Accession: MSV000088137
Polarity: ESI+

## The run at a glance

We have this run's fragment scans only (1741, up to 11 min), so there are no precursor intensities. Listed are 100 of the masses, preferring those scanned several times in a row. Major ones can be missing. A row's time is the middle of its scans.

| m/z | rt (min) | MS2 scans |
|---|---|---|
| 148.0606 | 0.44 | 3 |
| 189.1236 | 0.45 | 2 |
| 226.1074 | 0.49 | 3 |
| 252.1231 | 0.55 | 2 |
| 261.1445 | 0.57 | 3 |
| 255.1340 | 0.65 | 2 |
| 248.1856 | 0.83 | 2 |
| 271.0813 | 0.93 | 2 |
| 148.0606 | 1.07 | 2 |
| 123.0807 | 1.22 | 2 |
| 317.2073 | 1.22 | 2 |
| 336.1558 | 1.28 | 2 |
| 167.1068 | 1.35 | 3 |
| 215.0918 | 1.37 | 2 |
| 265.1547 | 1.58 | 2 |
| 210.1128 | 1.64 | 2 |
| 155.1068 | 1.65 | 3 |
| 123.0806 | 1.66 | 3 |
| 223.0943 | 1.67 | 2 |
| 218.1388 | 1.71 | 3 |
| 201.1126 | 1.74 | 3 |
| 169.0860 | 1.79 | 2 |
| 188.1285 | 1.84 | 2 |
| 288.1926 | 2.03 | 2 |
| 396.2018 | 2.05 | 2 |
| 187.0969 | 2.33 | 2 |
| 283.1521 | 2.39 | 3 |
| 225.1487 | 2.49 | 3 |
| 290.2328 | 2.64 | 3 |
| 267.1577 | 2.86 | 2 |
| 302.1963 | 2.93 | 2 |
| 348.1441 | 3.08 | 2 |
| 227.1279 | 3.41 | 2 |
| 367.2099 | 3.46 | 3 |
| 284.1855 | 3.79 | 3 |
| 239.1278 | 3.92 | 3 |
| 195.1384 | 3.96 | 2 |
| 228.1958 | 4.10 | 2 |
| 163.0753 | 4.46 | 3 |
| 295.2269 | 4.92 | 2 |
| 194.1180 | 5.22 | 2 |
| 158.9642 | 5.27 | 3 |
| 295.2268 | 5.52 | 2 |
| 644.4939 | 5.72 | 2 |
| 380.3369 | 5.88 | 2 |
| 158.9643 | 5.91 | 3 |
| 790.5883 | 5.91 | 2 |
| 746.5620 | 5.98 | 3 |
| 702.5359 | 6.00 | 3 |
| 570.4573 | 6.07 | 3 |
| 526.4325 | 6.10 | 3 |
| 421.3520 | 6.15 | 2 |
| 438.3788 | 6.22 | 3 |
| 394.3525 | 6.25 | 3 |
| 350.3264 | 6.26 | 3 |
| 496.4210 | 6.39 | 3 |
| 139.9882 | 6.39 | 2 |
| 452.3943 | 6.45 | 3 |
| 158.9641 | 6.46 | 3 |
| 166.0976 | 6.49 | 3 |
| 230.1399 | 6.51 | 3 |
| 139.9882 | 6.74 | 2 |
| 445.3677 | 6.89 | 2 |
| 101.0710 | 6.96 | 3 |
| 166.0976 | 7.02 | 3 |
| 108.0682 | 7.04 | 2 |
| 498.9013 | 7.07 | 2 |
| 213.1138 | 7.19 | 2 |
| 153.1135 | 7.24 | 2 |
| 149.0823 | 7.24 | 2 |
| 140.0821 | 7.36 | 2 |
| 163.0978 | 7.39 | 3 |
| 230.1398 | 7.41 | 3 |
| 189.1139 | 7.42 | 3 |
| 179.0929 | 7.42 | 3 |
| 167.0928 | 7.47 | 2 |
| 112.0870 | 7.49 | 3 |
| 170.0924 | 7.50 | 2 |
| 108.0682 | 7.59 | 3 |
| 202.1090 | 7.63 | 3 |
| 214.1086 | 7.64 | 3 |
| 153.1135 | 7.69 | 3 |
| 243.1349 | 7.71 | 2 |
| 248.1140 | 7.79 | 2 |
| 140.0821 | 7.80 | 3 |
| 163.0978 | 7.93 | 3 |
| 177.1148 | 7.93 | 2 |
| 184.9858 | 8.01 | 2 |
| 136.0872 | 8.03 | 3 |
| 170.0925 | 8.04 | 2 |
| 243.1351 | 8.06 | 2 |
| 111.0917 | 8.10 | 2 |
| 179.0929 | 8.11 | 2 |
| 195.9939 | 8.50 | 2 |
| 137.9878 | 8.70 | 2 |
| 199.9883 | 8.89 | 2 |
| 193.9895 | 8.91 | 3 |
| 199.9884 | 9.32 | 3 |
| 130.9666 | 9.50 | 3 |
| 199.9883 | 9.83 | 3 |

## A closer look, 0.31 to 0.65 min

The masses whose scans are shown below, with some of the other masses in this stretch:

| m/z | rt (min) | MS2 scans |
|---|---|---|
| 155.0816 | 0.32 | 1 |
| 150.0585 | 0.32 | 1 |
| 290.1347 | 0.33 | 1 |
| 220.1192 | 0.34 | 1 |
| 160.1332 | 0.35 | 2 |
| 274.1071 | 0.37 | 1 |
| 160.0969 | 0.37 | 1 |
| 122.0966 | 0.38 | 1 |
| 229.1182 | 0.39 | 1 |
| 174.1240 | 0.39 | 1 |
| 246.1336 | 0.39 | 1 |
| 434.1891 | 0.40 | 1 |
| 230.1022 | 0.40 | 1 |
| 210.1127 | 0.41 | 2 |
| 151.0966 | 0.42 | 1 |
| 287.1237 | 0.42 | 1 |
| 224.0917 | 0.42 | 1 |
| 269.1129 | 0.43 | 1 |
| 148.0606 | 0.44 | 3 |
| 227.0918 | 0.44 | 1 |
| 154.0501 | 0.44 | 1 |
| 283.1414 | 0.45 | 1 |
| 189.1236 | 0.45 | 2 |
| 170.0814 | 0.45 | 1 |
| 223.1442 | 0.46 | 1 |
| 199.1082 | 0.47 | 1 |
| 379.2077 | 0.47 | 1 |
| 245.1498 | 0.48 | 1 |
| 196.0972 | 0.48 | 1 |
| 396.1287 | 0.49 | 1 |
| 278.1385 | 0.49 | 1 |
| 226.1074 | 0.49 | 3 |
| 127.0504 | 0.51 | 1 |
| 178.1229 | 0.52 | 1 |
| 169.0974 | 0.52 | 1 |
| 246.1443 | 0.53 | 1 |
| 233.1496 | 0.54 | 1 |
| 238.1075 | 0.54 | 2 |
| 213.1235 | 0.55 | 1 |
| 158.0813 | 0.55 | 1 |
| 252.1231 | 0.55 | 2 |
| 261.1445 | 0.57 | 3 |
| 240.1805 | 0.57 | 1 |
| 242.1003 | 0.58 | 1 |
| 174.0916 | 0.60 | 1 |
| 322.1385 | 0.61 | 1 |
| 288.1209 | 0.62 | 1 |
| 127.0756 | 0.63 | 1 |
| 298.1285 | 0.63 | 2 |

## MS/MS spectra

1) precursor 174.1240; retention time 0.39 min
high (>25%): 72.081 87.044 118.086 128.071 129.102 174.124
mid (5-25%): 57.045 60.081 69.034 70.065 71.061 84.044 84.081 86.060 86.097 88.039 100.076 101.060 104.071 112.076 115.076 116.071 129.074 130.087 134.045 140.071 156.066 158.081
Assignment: Likely formula C7H15N3O2 ([M+H]+, ion C7H16N3O2+).
Annotated peaks:
- 57.045 C2H5N2+
- 60.081 C3H10N+
- 69.034 C4H5O+
- 70.065 C4H8N+
- 71.061 C3H7N2+
- 72.081 C4H10N+
- 84.044 C4H6NO+ (loss of C3H10N2O)
- 84.081 C5H10N+ (loss of C2H6N2O2)
- 86.060 C4H8NO+ (loss of C3H8N2O)
- 86.097 C5H12N+ (loss of C2H4N2O2)
- 87.044 C4H7O2+ (loss of C3H9N3)
- 88.039 C3H6NO2+ (loss of C4H10N2)
- 100.076 C5H10NO+ (loss of C2H6N2O)
- 101.060 C5H9O2+ (loss of C2H7N3)
- 104.071 C4H10NO2+ (loss of C3H6N2)
- 112.076 C6H10NO+ (loss of CH6N2O)
- 115.076 C6H11O2+ (loss of CH5N3)
- 116.071 C5H10NO2+ (loss of C2H6N2)
- 118.086 C5H12NO2+ (loss of C2H4N2)
- 128.071 C6H10NO2+ (loss of CH6N2)
- 129.102 C6H13N2O+ (loss of CH3NO)
- 130.087 C6H12NO2+ (loss of CH4N2)
- 174.124 C7H16N3O2+ (precursor)
Possible structures for C7H15N3O2 [M+H]+ (probability):
- NIO, CC(=N)NCCCC(N)C(=O)O 14%
- CN=C(N)NC(C(=O)O)C(C)C (in silico) 8%
- something else 78%

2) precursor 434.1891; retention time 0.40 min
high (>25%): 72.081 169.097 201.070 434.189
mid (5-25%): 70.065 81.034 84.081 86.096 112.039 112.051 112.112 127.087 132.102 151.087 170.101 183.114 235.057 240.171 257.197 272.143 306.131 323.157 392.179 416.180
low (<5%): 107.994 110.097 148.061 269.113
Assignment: Likely formula C17H31N5O4S2 ([M+H]+, ion C17H32N5O4S2+). Class: Carboxylic acids and derivatives.
Annotated peaks:
- 70.065 C4H8N+
- 72.081 C4H10N+
- 81.034 C5H5O+
- 84.081 C5H10N+
- 86.096 C5H12N+
- 107.994 C2H6NS2+
- 110.097 C7H12N+
- 112.039 C5H6NO2+
- 112.051 C4H6N3O+
- 112.112 C7H14N+
- 127.087 C6H11N2O+
- 132.102 C6H14NO2+
- 148.061 C5H10NO4+
- 151.087 C8H11N2O+
- 169.097 C8H13N2O2+
- 183.114 C9H15N2O2+
- 240.171 C12H22N3O2+
- 257.197 C12H25N4O2+
- 272.143 C12H22N3O2S+
- 306.131 C12H24N3O2S2+
- 323.157 C12H27N4O2S2+
- 392.179 C15H30N5O3S2+ (loss of C2H2O)
- 416.180 C17H30N5O3S2+ (loss of H2O)
- 434.189 C17H32N5O4S2+ (precursor)

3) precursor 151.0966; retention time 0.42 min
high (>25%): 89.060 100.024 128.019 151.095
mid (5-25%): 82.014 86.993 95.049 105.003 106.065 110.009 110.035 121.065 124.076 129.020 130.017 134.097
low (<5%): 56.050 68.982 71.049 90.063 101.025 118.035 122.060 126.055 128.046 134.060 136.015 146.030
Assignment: Likely Triethylene glycol, OCCOCCOCCO (C6H14O4, [M+H]+).

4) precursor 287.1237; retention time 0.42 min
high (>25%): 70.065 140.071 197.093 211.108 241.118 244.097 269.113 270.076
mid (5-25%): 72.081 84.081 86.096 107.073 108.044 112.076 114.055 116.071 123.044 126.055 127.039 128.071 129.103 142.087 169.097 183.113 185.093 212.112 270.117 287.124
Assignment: Likely formula C12H18N2O6 ([M+H]+, ion C12H19N2O6+).
Annotated peaks:
- 70.065 C4H8N+
- 72.081 C4H10N+
- 84.081 C5H10N+
- 86.096 C5H12N+
- 107.073 C7H9N+•
- 108.044 C6H6NO+
- 112.076 C6H10NO+
- 114.055 C5H8NO2+
- 116.071 C5H10NO2+
- 123.044 C7H7O2+
- 126.055 C6H8NO2+
- 127.039 C6H7O3+
- 128.071 C6H10NO2+
- 129.103 C6H13N2O+
- 140.071 C7H10NO2+
- 142.087 C7H12NO2+
- 169.097 C8H13N2O2+
- 183.113 C9H15N2O2+
- 185.093 C8H13N2O3+
- 197.093 C9H13N2O3+ (loss of C3H6O3)
- 211.108 C10H15N2O3+ (loss of C2H4O3)
- 241.118 C11H17N2O4+ (loss of CH2O2)
- 269.113 C12H17N2O5+ (loss of H2O)
- 287.124 C12H19N2O6+ (precursor)

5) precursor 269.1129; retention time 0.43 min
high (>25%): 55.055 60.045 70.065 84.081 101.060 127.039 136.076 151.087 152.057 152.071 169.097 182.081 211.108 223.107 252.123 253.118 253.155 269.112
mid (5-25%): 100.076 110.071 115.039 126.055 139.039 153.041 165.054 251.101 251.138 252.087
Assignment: Best ion formula, uncertain: C12H17N2O5+.
Annotated peaks:
- 55.055 C4H7+
- 60.045 C2H6NO+
- 70.065 C4H8N+
- 84.081 C5H10N+
- 100.076 C5H10NO+
- 101.060 C5H9O2+
- 115.039 C5H7O3+
- 126.055 C6H8NO2+
- 127.039 C6H7O3+
- 136.076 C8H10NO+
- 139.039 C7H7O3+
- 151.087 C8H11N2O+
- 152.071 C8H10NO2+
- 165.054 C9H9O3+
- 169.097 C8H13N2O2+
- 182.081 C9H12NO3+ (loss of C3H5NO2)
- 211.108 C10H15N2O3+ (loss of C2H2O2)
- 223.107 C11H15N2O3+ (loss of CH2O2)
- 252.087 C12H14NO5+ (loss of NH3)
- 269.112 C12H17N2O5+ (precursor)

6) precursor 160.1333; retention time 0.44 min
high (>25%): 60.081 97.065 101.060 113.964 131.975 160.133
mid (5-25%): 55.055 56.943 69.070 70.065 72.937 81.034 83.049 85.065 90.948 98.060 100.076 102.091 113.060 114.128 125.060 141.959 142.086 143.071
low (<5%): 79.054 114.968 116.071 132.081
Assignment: The ion is C8H18NO2+.
Annotated peaks:
- 55.055 C4H7+
- 60.081 C3H10N+
- 69.070 C5H9+ (loss of C3H9NO2)
- 70.065 C4H8N+ (loss of C4H10O2)
- 81.034 C5H5O+
- 83.049 C5H7O+
- 85.065 C5H9O+ (loss of C3H9NO)
- 97.065 C6H9O+
- 98.060 C5H8NO+
- 100.076 C5H10NO+ (loss of C3H8O)
- 101.060 C5H9O2+ (loss of C3H9N)
- 102.091 C5H12NO+ (loss of C3H6O)
- 114.128 C7H16N+ (loss of CH2O2)
- 160.133 C8H18NO2+ (precursor)

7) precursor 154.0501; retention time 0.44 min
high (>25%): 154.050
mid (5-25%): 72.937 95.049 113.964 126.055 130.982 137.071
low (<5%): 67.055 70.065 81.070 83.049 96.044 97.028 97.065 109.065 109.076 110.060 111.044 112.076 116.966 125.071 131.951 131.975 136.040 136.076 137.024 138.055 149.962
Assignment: Likely formula C7H7NO3 ([M+H]+, ion C7H8NO3+).

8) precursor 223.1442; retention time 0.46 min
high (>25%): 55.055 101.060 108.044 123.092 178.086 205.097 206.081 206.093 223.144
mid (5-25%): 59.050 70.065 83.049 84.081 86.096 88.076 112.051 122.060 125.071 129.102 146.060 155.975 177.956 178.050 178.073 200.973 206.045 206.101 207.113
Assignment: Best ion formula, uncertain: C12H19N2O2+.
Annotated peaks:
- 55.055 C4H7+
- 59.050 C3H7O+
- 70.065 C4H8N+
- 83.049 C5H7O+
- 84.081 C5H10N+
- 86.096 C5H12N+
- 88.076 C4H10NO+
- 101.060 C5H9O2+
- 108.044 C6H6NO+
- 122.060 C7H8NO+
- 123.092 C7H11N2+
- 125.071 C6H9N2O+ (loss of C6H10O)
- 129.102 C6H13N2O+ (loss of C6H6O)
- 146.060 C9H8NO+
- 178.086 C10H12NO2+ (loss of C2H7N)
- 207.113 C11H15N2O2+ (loss of CH4)
- 223.144 C12H19N2O2+ (precursor)

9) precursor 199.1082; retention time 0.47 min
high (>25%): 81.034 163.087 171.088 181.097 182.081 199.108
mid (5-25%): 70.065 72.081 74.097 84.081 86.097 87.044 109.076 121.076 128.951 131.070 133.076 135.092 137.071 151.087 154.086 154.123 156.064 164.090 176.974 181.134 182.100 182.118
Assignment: Likely formula C9H14N2O3 ([M+H]+, ion C9H15N2O3+).
Annotated peaks:
- 70.065 C4H8N+
- 72.081 C4H10N+
- 74.097 C4H12N+
- 81.034 C5H5O+
- 84.081 C5H10N+
- 86.097 C5H12N+
- 87.044 C4H7O2+
- 109.076 C6H9N2+ (loss of C3H6O3)
- 121.076 C7H9N2+ (loss of C2H6O3)
- 131.070 C6H11O3+ (loss of C3H4N2)
- 133.076 C8H9N2+
- 135.092 C8H11N2+ (loss of CH2O2 + H2O)
- 137.071 C7H9N2O+ (loss of C2H6O2)
- 151.087 C8H11N2O+ (loss of CH4O2)
- 154.086 C8H12NO2+ (loss of CH3NO)
- 163.087 C9H11N2O+ (loss of 2 H2O)
- 181.097 C9H13N2O2+ (loss of H2O)
- 182.081 C9H12NO3+ (loss of NH3)
- 199.108 C9H15N2O3+ (precursor)
Possible structures for C9H14N2O3 [M+H]+ (probability):
- 2-Methyl-3-(2',3',4'-trihydroxybutyl)pyrazine, Cc1nccnc1CC(O)C(O)CO 8%
- 4-(6-methylpyrazin-2-yl)butane-1,2,3-triol, Cc1cncc(CC(O)C(O)CO)n1 4%
- something else 88%

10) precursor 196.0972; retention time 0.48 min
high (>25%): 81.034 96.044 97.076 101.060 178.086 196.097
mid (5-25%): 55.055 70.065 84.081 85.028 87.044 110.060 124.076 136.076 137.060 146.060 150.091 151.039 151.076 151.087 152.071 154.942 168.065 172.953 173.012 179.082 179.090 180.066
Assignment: Likely formula C10H13NO3 ([M+H]+, ion C10H14NO3+).
Annotated peaks:
- 55.055 C4H7+
- 70.065 C4H8N+
- 81.034 C5H5O+
- 84.081 C5H10N+
- 85.028 C4H5O2+
- 87.044 C4H7O2+
- 96.044 C5H6NO+
- 101.060 C5H9O2+ (loss of C5H5NO)
- 110.060 C6H8NO+ (loss of C4H6O2)
- 124.076 C7H10NO+ (loss of C3H4O2)
- 136.076 C8H10NO+ (loss of C2H4O2)
- 137.060 C8H9O2+ (loss of C2H5NO)
- 146.060 C9H8NO+
- 150.091 C9H12NO+ (loss of CH2O2)
- 151.039 C8H7O3+ (loss of C2H7N)
- 151.076 C9H11O2+ (loss of CH3NO)
- 152.071 C8H10NO2+ (loss of C2H4O)
- 168.065 C8H10NO3+ (loss of C2H4)
- 178.086 C10H12NO2+ (loss of H2O)
- 180.066 C9H10NO3+ (loss of CH4)
- 196.097 C10H14NO3+ (precursor)

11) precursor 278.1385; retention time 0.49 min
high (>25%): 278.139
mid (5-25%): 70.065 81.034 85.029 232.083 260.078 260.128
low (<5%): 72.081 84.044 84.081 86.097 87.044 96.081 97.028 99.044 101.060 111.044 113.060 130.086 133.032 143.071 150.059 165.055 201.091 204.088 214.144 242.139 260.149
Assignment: Likely formula C15H19NO4 ([M+H]+, ion C15H20NO4+). Class: Carboxylic acids and derivatives. This scan alone may not settle the call.
Annotated peaks:
- 70.065 C4H8N+
- 72.081 C4H10N+
- 81.034 C5H5O+
- 84.044 C4H6NO+
- 84.081 C5H10N+
- 85.029 C4H5O2+
- 86.097 C5H12N+
- 87.044 C4H7O2+
- 96.081 C6H10N+
- 97.028 C5H5O2+
- 99.044 C5H7O2+
- 101.060 C5H9O2+
- 111.044 C6H7O2+
- 113.060 C6H9O2+
- 130.086 C6H12NO2+
- 143.071 C7H11O3+
- 165.055 C9H9O3+
- 201.091 C13H13O2+ (loss of C2H7NO2)
- 260.128 C15H18NO3+ (loss of H2O)
- 278.139 C15H20NO4+ (precursor)

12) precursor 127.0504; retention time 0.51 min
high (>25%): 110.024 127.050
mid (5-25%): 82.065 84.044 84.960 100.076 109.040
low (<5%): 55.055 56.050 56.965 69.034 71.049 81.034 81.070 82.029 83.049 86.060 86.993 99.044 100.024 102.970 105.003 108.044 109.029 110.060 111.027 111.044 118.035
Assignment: Likely Thymine, Cc1cnc(O)nc1O (C5H6N2O2, [M+H]+).

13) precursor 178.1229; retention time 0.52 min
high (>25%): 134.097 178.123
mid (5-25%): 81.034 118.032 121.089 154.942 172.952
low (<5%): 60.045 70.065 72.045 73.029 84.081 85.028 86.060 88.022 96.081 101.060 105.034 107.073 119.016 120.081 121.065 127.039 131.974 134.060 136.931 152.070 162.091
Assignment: Likely formula C11H15NO ([M+H]+, ion C11H16NO+).
Annotated peaks:
- 70.065 C4H8N+
- 72.045 C3H6NO+
- 81.034 C5H5O+ (loss of C6H11N)
- 84.081 C5H10N+ (loss of C6H6O)
- 86.060 C4H8NO+ (loss of C7H8)
- 96.081 C6H10N+ (loss of C5H6O)
- 105.034 C7H5O+ (loss of C4H11N)
- 120.081 C8H10N+ (loss of C3H6O)
- 121.089 C8H11N+•
- 134.097 C9H12N+ (loss of C2H4O)
- 162.091 C10H12NO+ (loss of CH4)
- 178.123 C11H16NO+ (precursor)

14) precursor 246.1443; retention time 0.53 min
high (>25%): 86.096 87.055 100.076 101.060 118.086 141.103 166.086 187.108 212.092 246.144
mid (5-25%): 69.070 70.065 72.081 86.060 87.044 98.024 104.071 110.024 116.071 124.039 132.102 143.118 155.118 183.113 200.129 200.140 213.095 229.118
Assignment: Likely formula C10H19N3O4 ([M+H]+, ion C10H20N3O4+). Class: Carboxylic acids and derivatives.
Annotated peaks:
- 69.070 C5H9+
- 70.065 C4H8N+
- 72.081 C4H10N+
- 86.060 C4H8NO+
- 86.096 C5H12N+
- 87.044 C4H7O2+
- 87.055 C3H7N2O+
- 98.024 C4H4NO2+
- 100.076 C5H10NO+
- 101.060 C5H9O2+
- 104.071 C4H10NO2+
- 110.024 C5H4NO2+
- 116.071 C5H10NO2+
- 118.086 C5H12NO2+
- 124.039 C6H6NO2+
- 132.102 C6H14NO2+
- 141.103 C7H13N2O+
- 143.118 C7H15N2O+
- 155.118 C8H15N2O+ (loss of C2H5NO3)
- 166.086 C9H12NO2+
- 183.113 C9H15N2O2+ (loss of CH5NO2)
- 187.108 C8H15N2O3+ (loss of C2H5NO)
- 200.140 C9H18N3O2+ (loss of CH2O2)
- 229.118 C10H17N2O4+ (loss of NH3)
- 246.144 C10H20N3O4+ (precursor)
Possible structures for C10H19N3O4 [M+H]+ (probability):
- Asparaginyl-Isoleucine, CCC(C)C(NC(=O)C(N)CC(N)=O)C(=O)O 6%
- Asn-Leu, CC(C)CC(NC(=O)C(N)CC(N)=O)C(=O)O 5%
- something else 89%

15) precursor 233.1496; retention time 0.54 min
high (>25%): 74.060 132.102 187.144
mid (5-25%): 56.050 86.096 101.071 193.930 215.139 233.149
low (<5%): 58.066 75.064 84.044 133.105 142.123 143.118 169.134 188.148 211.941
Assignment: Likely formula C10H20N2O4 ([M+H]+, ion C10H21N2O4+). Class: Carboxylic acids and derivatives.
Annotated peaks:
- 56.050 C3H6N+
- 74.060 C3H8NO+
- 86.096 C5H12N+
- 101.071 C4H9N2O+
- 132.102 C6H14NO2+
- 187.144 C9H19N2O2+ (loss of CH2O2)
- 215.139 C10H19N2O3+ (loss of H2O)
- 233.149 C10H21N2O4+ (precursor)

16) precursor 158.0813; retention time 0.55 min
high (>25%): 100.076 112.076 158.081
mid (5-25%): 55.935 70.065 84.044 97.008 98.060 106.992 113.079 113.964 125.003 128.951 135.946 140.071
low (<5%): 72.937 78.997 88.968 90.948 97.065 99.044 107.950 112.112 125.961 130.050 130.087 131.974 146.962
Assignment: Likely formula C7H11NO3 ([M+H]+, ion C7H12NO3+).
Annotated peaks:
- 70.065 C4H8N+ (loss of C3H4O3)
- 84.044 C4H6NO+ (loss of C3H6O2)
- 98.060 C5H8NO+ (loss of C2H4O2)
- 100.076 C5H10NO+ (loss of C2H2O2)
- 112.076 C6H10NO+ (loss of CH2O2)
- 130.087 C6H12NO2+ (loss of CO)
- 140.071 C7H10NO2+ (loss of H2O)
- 158.081 C7H12NO3+ (precursor)
Possible structures for C7H11NO3 [M+H]+ (probability):
- 1-ethyl-5-oxopyrrolidine-2-carboxylic acid, CCN1C(=O)CCC1C(=O)O 16%
- N-acetylproline, CC(=O)N1CCCC1C(=O)O 3%
- something else 81%

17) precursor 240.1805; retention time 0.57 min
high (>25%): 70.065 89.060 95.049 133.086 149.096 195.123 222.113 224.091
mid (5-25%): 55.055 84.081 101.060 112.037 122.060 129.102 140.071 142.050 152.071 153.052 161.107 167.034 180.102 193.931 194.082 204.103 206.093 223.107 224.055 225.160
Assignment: The ion is C10H26NO5+. This scan alone may not settle the call.

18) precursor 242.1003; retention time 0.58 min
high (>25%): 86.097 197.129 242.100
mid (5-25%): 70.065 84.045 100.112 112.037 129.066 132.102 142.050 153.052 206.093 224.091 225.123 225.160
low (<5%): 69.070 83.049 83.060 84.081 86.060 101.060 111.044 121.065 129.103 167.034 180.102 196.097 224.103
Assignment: Tentatively pantothenic acid, CC(C)(CO)C(O)C(=O)NCCC(=O)O (C9H17NO5, [M+Na]+).
Annotated peaks:
- 69.070 C5H9+
- 70.065 C4H8N+
- 83.049 C5H7O+
- 84.045 C4H6NO+
- 84.081 C5H10N+
- 86.060 C4H8NO+
- 86.097 C5H12N+
- 100.112 C6H14N+
- 101.060 C5H9O2+
- 111.044 C6H7O2+
- 112.037 C3H7NNaO2+
- 121.065 C8H9O+
- 132.102 C6H14NO2+
- 142.050 C6H8NO3+
- 153.052 C6H10NaO3+ (loss of C3H7NO2)
- 242.100 C9H17NNaO5+ (precursor)
Possible structures for C9H17NO5 [M+Na]+ (probability):
- pantothenic acid, CC(C)(CO)C(O)C(=O)NCCC(=O)O 58%
- something else 42%

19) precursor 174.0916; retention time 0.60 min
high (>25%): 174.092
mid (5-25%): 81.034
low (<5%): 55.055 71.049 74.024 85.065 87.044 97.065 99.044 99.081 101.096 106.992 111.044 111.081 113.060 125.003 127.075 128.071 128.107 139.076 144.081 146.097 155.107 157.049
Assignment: Best ion formula, uncertain: C11H12NO+. This scan alone may not settle the call.
Annotated peaks:
- 81.034 C5H5O+ (loss of C6H7N)
- 85.065 C5H9O+ (loss of C6H3N)
- 97.065 C6H9O+ (loss of C5H3N)
- 144.081 C10H10N+ (loss of CH2O)
- 174.092 C11H12NO+ (precursor)

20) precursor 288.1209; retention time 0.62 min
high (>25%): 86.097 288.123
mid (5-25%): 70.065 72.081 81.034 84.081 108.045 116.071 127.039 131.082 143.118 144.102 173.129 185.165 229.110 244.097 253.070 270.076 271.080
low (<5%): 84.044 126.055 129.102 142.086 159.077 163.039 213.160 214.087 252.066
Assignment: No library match. Formula candidates: C9H23NO7P+, score 0.11. By mass alone: 173.129 C8H17N2O2+, 159.077 C6H11N2O3+, 144.102 C7H14NO2+, 143.118 C7H15N2O+, 142.086 C7H12NO2+, 131.082 C5H11N2O2+, 129.102 C6H13N2O+, 127.039 C6H7O3+, 126.055 C6H8NO2+, 116.071 C5H10NO2+, 108.045 C6H6NO+, 86.097 C5H12N+, 84.081 C5H10N+, 84.044 C4H6NO+, 81.034 C5H5O+, 72.081 C4H10N+, 70.065 C4H8N+. Often a marker: 86.097 (leucine or isoleucine immonium), 84.081 (lysine or pipecolate immonium), 84.044 (glutamate or glutamine fragment); isomers are possible.

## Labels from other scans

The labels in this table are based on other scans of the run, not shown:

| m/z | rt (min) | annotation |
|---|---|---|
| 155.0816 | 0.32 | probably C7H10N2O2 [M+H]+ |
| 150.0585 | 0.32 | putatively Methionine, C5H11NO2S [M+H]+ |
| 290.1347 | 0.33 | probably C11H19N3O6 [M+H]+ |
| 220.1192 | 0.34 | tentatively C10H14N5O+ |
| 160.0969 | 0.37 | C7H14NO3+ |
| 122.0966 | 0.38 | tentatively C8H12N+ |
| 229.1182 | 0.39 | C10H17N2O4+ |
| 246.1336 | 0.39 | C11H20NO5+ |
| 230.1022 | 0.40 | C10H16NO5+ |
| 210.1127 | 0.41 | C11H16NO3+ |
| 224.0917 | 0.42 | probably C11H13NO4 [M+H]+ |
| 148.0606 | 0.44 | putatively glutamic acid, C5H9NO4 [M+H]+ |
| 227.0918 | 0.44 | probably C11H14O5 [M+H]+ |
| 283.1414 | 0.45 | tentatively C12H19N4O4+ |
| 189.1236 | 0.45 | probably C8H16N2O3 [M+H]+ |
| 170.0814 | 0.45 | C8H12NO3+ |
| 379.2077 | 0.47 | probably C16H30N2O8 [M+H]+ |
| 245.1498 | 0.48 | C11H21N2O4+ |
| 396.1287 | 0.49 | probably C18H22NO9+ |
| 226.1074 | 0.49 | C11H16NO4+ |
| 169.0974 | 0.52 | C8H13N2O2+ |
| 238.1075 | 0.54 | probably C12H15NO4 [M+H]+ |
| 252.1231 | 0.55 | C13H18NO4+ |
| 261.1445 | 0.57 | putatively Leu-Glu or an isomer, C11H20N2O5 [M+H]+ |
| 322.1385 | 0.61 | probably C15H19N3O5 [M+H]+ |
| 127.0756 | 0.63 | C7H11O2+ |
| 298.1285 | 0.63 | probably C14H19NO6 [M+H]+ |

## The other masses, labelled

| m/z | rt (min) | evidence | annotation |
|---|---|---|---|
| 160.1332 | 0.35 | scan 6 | C8H18NO2+ |
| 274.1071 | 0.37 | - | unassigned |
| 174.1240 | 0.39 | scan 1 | probably C7H15N3O2 [M+H]+ |
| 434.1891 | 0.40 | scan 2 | probably C17H31N5O4S2 [M+H]+ |
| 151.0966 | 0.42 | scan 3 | likely Triethylene glycol, C6H14O4 [M+H]+, usually a lab contaminant |
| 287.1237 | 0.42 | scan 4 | probably C12H18N2O6 [M+H]+ |
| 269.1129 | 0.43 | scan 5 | tentatively C12H17N2O5+ |
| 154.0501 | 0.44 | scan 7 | probably C7H7NO3 [M+H]+ |
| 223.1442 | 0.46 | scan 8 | tentatively C12H19N2O2+ |
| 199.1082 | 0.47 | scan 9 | probably C9H14N2O3 [M+H]+ |
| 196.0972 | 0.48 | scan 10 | probably C10H13NO3 [M+H]+ |
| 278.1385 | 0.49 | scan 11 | probably C15H19NO4 [M+H]+ |
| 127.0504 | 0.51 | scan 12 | likely Thymine, C5H6N2O2 [M+H]+ |
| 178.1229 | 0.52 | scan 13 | probably C11H15NO [M+H]+ |
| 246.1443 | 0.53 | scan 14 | probably C10H19N3O4 [M+H]+ |
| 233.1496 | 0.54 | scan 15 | probably C10H20N2O4 [M+H]+ |
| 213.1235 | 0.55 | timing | probably [M+NH4]+ of the molecule that gives 196.0972 (C10H13NO3) |
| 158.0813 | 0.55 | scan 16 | probably C7H11NO3 [M+H]+ |
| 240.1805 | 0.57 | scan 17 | probably C10H26NO5+ |
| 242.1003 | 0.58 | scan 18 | tentatively pantothenic acid, C9H17NO5 [M+Na]+ |
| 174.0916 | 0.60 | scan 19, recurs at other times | tentatively C11H12NO+ (perhaps background, or a peak's tail) |
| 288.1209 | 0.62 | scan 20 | unassigned |

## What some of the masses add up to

- At 0.48 min, 2 masses probably come from one molecule, C10H13NO3: 196.0972 [M+H]+ and 213.1235 [M+NH4]+.